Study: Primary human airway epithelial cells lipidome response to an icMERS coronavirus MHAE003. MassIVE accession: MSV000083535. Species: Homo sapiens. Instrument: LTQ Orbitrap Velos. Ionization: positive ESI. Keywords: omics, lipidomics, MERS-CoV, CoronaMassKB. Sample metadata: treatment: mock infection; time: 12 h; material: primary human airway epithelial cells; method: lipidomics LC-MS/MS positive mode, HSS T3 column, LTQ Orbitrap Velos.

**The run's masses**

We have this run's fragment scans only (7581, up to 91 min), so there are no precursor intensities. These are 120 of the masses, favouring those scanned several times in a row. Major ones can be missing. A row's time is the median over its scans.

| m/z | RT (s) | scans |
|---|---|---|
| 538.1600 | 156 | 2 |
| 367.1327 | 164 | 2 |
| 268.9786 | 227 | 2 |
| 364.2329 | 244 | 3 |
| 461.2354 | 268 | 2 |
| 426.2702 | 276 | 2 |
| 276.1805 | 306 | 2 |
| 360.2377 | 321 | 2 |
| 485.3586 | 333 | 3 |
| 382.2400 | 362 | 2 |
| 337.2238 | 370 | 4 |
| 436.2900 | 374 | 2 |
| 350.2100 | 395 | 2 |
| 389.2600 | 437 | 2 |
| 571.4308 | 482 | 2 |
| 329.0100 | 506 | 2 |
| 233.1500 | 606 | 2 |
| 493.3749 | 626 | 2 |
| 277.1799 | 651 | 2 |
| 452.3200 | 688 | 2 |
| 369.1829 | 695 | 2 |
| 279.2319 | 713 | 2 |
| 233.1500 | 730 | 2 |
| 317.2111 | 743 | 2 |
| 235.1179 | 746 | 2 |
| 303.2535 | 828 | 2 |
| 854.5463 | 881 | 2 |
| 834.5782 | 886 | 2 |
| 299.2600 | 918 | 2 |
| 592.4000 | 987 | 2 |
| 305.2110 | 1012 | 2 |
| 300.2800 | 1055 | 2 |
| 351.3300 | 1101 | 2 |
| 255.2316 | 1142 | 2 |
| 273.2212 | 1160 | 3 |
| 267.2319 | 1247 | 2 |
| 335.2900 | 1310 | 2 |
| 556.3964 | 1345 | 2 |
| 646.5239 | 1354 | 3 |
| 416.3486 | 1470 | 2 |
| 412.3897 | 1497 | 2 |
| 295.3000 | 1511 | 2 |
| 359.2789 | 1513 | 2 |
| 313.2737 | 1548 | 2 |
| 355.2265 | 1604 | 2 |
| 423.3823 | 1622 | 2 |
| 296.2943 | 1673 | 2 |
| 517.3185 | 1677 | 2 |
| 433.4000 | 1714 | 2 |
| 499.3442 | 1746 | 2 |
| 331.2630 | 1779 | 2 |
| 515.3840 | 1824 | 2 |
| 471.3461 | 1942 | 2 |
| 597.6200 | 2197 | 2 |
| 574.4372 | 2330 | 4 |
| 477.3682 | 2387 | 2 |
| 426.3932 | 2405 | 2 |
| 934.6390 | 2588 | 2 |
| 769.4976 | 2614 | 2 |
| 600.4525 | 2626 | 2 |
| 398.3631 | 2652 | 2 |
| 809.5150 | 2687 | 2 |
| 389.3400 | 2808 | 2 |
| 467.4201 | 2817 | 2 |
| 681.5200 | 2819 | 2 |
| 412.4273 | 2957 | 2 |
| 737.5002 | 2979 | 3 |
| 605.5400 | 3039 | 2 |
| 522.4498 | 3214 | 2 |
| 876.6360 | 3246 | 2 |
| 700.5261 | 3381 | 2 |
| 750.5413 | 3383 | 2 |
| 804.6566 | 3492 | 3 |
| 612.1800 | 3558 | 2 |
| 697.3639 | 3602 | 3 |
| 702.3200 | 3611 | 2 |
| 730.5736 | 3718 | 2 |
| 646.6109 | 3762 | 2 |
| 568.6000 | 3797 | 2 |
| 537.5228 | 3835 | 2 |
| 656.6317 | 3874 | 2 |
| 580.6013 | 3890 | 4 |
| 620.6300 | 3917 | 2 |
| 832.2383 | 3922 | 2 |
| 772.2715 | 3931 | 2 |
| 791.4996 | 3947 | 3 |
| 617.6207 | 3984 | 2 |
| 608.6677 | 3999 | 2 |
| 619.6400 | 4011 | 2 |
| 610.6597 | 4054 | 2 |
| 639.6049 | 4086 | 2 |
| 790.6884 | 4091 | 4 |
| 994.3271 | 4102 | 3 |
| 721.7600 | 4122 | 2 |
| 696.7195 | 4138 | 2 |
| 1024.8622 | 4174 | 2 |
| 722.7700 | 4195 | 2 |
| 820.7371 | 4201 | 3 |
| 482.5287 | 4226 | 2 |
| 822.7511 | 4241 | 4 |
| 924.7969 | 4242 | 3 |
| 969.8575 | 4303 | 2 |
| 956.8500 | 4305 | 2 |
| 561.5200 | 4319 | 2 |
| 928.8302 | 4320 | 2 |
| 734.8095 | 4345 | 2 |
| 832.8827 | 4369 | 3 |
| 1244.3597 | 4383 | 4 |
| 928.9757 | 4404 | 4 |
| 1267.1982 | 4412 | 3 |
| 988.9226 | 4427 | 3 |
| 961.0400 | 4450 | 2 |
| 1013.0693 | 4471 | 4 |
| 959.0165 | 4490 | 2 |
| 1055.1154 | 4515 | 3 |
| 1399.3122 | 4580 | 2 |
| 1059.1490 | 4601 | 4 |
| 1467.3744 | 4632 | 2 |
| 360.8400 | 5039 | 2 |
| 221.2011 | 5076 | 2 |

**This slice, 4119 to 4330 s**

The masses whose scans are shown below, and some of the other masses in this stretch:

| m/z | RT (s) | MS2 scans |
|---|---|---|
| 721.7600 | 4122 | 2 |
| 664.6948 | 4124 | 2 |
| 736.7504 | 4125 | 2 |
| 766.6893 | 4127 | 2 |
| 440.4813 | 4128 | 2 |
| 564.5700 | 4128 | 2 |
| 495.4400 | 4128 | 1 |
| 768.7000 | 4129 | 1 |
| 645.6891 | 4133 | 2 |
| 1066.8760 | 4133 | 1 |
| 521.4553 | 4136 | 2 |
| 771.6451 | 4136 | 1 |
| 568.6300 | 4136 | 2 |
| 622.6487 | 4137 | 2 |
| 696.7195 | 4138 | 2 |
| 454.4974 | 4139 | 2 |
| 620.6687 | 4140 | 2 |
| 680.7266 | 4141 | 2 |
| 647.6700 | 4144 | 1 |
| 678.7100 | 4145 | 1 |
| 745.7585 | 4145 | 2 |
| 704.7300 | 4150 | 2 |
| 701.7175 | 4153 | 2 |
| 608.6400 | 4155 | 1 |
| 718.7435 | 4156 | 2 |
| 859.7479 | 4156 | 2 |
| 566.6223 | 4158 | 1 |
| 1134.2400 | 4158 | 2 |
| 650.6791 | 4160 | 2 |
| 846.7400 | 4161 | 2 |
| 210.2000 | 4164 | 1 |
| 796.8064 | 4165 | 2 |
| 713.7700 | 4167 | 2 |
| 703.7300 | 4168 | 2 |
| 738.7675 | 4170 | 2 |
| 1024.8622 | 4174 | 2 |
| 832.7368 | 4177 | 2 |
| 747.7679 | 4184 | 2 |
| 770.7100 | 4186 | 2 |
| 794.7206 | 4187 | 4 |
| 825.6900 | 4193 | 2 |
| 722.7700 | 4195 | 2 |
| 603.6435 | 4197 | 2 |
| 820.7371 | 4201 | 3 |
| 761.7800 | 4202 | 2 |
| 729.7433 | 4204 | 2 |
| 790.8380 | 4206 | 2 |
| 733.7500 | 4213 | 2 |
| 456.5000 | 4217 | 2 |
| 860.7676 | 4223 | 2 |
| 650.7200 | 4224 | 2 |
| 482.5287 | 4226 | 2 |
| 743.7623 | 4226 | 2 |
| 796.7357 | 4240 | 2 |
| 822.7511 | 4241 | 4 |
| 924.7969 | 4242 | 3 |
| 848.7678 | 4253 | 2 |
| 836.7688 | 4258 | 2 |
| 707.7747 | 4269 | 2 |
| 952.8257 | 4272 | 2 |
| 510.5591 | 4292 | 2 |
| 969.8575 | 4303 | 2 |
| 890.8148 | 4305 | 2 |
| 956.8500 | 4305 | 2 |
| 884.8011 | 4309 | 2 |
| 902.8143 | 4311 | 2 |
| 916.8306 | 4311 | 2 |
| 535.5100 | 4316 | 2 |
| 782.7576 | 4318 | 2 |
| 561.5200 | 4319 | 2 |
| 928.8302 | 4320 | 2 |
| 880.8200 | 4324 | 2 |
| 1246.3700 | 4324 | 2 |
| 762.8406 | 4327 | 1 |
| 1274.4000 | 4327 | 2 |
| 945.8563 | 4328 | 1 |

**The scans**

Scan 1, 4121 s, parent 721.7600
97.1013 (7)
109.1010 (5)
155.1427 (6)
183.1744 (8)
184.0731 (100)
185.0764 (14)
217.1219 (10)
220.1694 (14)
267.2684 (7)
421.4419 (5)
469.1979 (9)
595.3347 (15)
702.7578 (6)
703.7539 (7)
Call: Low-mass fragments fit 109.1010 C8H13+, 97.1013 C7H13+.

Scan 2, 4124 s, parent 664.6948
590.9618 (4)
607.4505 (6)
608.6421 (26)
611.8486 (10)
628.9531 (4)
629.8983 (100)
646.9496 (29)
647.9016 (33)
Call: Composition C44H90NO2+; not identified further. A better scan would help confirm this. Some main peaks are unassigned, so the spectrum may be mixed.

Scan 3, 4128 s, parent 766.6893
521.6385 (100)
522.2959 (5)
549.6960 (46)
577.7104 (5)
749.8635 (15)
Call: Composition C47H92NO6+; not identified further. A better scan would help confirm this. Some main peaks are unassigned, so the spectrum may be mixed.

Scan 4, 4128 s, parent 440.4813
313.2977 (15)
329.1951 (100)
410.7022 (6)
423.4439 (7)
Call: Composition C29H62NO+; not identified further. A better scan would help confirm this.

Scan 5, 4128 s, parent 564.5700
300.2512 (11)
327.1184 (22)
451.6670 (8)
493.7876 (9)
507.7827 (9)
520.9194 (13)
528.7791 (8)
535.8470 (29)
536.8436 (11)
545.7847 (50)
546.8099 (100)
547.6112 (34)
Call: Composition C37H74NO2+; not identified further. A better scan would help confirm this.

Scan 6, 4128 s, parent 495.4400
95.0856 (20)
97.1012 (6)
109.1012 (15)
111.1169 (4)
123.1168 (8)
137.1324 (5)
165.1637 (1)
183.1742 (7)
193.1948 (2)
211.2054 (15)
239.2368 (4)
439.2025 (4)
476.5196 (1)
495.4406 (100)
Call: Best ion formula, uncertain: C31H59O4+.
Peaks: 495.4406 precursor | 239.2368 C16H31O+ | 211.2054 C14H27O+ | 193.1948 C14H25+ | 183.1742 C12H23O+ | 165.1637 C12H21+ | 137.1324 C10H17+ | 123.1168 C9H15+ | 111.1169 C8H15+ | 109.1012 C8H13+ | 97.1012 C7H13+ | 95.0856 C7H11+

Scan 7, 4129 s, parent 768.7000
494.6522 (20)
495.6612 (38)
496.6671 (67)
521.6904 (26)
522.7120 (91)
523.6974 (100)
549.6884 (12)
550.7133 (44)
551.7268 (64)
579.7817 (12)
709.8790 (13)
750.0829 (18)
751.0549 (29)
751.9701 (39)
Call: Best ion formula, uncertain: C47H92NO6+. The selected precursor is its M+2 isotope peak.

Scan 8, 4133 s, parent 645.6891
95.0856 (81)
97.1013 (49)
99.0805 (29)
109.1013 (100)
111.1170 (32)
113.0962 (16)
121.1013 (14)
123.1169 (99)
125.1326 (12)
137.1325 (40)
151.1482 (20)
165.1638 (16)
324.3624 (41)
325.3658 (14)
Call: Best ion formula, uncertain: C45H89O+.
Peaks: 165.1638 C12H21+ | 151.1482 C11H19+ | 137.1325 C10H17+ | 125.1326 C9H17+ | 123.1169 C9H15+ | 121.1013 C9H13+ | 113.0962 C7H13O+ | 111.1170 C8H15+ | 109.1013 C8H13+ | 99.0805 C6H11O+ | 97.1013 C7H13+ | 95.0856 C7H11+

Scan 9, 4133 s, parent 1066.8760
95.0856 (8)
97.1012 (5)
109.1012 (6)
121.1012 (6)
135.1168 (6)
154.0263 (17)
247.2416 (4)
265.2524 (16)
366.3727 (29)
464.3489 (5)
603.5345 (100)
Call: Low-mass fragments fit 135.1168 C10H15+, 121.1012 C9H13+, 109.1012 C8H13+, 95.0856 C7H11+.

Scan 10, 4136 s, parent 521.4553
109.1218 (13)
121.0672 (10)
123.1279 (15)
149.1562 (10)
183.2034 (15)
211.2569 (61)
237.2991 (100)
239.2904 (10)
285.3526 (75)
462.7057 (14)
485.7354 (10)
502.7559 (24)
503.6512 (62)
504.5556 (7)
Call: Composition C33H61O4+; not identified further. A better scan would help confirm this.

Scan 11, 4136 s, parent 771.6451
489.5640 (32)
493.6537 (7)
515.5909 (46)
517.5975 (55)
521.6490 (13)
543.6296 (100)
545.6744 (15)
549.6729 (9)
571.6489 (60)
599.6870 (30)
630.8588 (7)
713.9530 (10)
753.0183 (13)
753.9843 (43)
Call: Best ion formula, uncertain: C44H87N2O8+.

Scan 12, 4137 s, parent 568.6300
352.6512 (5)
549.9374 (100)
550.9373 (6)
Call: Reads as inorganic or metal-containing ion. A better scan would help confirm this.

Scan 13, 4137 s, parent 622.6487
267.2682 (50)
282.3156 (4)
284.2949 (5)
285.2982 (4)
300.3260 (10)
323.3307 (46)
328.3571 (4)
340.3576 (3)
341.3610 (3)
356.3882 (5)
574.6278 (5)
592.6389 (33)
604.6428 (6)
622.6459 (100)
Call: Likely formula C41H83NO2 ([M+H]+, ion C41H84NO2+).
Peaks: 622.6459 precursor | 604.6428 C41H82NO+ (loss of H2O) | 592.6389 C40H82NO+ (loss of CH2O) | 574.6278 C40H80N+ (loss of CH4O2) | 356.3882 C23H50NO+ | 340.3576 C22H46NO+ | 328.3571 C21H46NO+ | 323.3307 C22H43O+ | 300.3260 C19H42NO+ | 284.2949 C18H38NO+ | 282.3156 C19H40N+ | 267.2682 C18H35O+

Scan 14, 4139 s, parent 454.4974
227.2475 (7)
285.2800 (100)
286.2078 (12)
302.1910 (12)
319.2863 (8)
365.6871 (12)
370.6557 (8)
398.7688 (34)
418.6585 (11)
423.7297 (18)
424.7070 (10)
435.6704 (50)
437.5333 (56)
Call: Composition C30H64NO+; not identified further. A better scan would help confirm this.

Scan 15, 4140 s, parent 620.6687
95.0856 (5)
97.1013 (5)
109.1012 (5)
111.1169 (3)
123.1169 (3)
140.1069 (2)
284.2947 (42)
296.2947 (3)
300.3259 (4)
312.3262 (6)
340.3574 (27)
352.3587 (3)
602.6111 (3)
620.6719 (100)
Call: Likely formula C42H85NO ([M+H]+, ion C42H86NO+).
Structure candidates for C42H85NO [M+H]+, most likely first: N-icosyldocosanamide, CCCCCCCCCCCCCCCCCCCCCC(=O)NCCCCCCCCCCCCCCCCCCCC, p=11% | N-tetracosyloctadecanamide, CCCCCCCCCCCCCCCCCCCCCCCCNC(=O)CCCCCCCCCCCCCCCCC, p=11% | other, p=78%
Peaks: 620.6719 precursor | 352.3587 C23H46NO+ | 340.3574 C22H46NO+ | 312.3262 C20H42NO+ | 300.3259 C19H42NO+ | 296.2947 C19H38NO+ | 284.2947 C18H38NO+ | 123.1169 C9H15+ | 111.1169 C8H15+ | 109.1012 C8H13+ | 97.1013 C7H13+ | 95.0856 C7H11+

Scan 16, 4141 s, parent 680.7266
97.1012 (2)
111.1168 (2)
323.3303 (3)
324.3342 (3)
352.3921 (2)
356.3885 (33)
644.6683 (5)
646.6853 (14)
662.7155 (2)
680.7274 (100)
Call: Reads as inorganic or metal-containing ion. A better scan would help confirm this.

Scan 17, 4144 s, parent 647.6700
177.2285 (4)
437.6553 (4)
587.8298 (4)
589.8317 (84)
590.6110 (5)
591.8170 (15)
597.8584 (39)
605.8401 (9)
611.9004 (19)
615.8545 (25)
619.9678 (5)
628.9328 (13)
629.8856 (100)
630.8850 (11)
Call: Best ion formula, uncertain: C44H87O2+. A better scan would help confirm this.

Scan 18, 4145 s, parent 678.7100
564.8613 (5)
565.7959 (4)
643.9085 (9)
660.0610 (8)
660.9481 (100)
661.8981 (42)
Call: Best ion formula, uncertain: C45H92NO2+. A better scan would help confirm this.

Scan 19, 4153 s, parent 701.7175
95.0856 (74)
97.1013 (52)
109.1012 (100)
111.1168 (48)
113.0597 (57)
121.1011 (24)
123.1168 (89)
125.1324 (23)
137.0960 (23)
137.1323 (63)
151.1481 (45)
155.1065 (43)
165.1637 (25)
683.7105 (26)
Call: Neutral losses: H2O to 683.7105. Tentative formulas, best first: C48H93O2+, score 0.88. Under C48H93O2+: assigned product ions: 683.7105 C48H91O+, 165.1637 C12H21+, 155.1065 C9H15O2+, 151.1481 C11H19+, 137.1323 C10H17+, 137.0960 C9H13O+, 125.1324 C9H17+, 123.1168 C9H15+, 121.1011 C9H13+, 113.0597 C6H9O2+, 111.1168 C8H15+, 109.1012 C8H13+, 97.1013 C7H13+, 95.0856 C7H11+.

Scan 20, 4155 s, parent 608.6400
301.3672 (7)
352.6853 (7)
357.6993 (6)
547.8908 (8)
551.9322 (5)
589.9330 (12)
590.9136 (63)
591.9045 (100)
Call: Reads as inorganic or metal-containing ion. A better scan would help confirm this.

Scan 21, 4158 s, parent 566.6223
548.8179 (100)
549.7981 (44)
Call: Reads as inorganic or metal-containing ion. A better scan would help confirm this.

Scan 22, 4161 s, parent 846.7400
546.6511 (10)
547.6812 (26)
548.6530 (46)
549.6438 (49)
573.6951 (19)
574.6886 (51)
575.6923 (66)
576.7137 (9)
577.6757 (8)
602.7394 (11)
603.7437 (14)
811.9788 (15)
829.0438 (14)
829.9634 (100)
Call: Best ion formula, uncertain: C53H98NO6+. The selected precursor is its M+2 isotope peak.

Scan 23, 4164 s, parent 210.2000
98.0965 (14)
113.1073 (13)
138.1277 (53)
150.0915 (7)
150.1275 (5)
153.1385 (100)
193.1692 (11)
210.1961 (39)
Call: No confident match or formula.

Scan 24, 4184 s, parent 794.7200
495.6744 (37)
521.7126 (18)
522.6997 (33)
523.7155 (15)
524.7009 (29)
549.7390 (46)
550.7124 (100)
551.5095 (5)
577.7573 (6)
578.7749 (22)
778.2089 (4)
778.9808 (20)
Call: Best ion formula, uncertain: C49H96NO6+.

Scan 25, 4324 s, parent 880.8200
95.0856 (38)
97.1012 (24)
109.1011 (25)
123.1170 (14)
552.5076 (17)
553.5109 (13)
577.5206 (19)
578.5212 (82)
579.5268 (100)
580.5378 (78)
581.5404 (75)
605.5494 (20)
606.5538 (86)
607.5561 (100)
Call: Low-mass fragments fit 123.1170 C9H15+, 109.1011 C8H13+, 97.1012 C7H13+, 95.0856 C7H11+.

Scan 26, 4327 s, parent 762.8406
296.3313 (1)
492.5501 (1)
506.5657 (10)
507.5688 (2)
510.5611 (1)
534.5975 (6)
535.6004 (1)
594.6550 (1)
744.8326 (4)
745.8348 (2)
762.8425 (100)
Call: Tentatively hexadecyl-hydroxy-dioctadecylazanium, CCCCCCCCCCCCCCCCCC[N+](O)(CCCCCCCCCCCCCCCC)CCCCCCCCCCCCCCCCCC or a related isomer (C52H108NO, [M]+).
Peaks: 762.8425 precursor | 744.8326 C52H106N+ (loss of H2O) | 594.6550 C40H84NO+ | 534.5975 C37H76N+ | 510.5611 C34H72NO+ | 506.5657 C35H72N+ | 492.5501 C34H70N+ | 296.3313 C20H42N+

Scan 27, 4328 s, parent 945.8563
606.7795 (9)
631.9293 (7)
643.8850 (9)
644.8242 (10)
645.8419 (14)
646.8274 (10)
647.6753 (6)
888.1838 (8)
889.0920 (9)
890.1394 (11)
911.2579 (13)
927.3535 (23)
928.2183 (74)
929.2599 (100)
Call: Best ion formula, uncertain: C59H113N2O6+. This ion alone may not settle the call. Some main peaks are unassigned, so the spectrum may be mixed.

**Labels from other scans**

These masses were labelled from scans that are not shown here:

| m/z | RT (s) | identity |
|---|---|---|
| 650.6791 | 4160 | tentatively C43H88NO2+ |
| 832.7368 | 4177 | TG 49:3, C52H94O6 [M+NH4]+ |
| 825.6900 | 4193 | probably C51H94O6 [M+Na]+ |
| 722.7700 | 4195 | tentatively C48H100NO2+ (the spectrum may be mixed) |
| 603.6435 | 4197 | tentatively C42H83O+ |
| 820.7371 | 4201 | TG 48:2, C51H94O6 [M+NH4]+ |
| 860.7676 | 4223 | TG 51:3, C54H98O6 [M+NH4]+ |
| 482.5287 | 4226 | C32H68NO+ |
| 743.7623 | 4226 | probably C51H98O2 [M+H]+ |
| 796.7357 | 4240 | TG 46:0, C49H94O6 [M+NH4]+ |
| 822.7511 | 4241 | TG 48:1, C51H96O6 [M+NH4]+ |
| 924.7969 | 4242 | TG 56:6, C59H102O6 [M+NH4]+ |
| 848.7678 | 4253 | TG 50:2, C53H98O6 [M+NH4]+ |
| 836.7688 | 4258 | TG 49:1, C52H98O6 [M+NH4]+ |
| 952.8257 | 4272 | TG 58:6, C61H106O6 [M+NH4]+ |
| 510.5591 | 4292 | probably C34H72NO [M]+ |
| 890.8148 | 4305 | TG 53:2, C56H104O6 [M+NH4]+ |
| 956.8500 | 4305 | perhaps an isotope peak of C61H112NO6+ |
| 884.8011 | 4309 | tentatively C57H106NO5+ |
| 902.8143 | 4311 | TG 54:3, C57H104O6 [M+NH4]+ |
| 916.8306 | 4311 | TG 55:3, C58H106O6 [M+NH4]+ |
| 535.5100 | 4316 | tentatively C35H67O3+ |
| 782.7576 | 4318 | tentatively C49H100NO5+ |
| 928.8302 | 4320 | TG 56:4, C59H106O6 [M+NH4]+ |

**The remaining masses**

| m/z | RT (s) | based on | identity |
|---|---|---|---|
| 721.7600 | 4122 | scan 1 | not assigned |
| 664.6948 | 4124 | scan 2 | probably C44H90NO2+ (the spectrum may be mixed) |
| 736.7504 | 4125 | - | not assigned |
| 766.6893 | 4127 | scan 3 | probably C47H92NO6+ (the spectrum may be mixed) |
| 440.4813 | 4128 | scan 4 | probably C29H62NO+ |
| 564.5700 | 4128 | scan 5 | probably C37H74NO2+ |
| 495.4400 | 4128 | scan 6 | tentatively C31H59O4+ |
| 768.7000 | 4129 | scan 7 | perhaps an isotope peak of C47H92NO6+ |
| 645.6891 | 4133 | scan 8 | tentatively C45H89O+ |
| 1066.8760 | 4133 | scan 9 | not assigned |
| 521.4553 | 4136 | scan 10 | probably C33H61O4+ |
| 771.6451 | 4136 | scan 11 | tentatively C44H87N2O8+ |
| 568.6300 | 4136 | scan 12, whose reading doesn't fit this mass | not assigned |
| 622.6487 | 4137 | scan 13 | probably C41H83NO2 [M+H]+ |
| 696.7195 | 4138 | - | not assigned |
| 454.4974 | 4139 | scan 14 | probably C30H64NO+ |
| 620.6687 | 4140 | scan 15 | probably C42H85NO [M+H]+ |
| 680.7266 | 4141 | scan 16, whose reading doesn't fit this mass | not assigned |
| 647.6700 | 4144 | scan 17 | tentatively C44H87O2+ |
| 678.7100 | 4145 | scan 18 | tentatively C45H92NO2+ |
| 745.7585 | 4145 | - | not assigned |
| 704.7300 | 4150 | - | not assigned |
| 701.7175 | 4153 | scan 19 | not assigned |
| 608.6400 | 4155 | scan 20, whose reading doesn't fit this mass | not assigned |
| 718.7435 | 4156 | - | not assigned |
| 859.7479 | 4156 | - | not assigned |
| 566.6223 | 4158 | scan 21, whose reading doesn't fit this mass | not assigned |
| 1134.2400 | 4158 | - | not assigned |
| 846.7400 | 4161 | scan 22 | perhaps an isotope peak of C53H98NO6+ |
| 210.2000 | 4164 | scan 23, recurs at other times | not assigned (perhaps background, or a peak's tail) |
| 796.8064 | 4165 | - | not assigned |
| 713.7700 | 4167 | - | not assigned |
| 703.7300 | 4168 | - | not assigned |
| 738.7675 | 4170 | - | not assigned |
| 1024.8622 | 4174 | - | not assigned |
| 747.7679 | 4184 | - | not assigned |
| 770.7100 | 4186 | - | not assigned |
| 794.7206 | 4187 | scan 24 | tentatively C49H96NO6+ |
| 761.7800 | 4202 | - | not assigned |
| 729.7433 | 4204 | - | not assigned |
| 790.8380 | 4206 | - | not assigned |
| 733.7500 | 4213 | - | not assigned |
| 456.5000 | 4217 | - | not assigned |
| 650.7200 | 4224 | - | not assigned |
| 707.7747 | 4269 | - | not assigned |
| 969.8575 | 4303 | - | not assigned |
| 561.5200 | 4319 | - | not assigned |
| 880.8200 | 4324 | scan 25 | not assigned |
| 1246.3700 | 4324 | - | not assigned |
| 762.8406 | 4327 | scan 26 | tentatively hexadecyl-hydroxy-dioctadecylazanium or an isomer, C52H108NO [M]+, usually a lab contaminant |
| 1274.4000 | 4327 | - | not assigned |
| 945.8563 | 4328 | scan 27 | tentatively C59H113N2O6+ (the spectrum may be mixed) |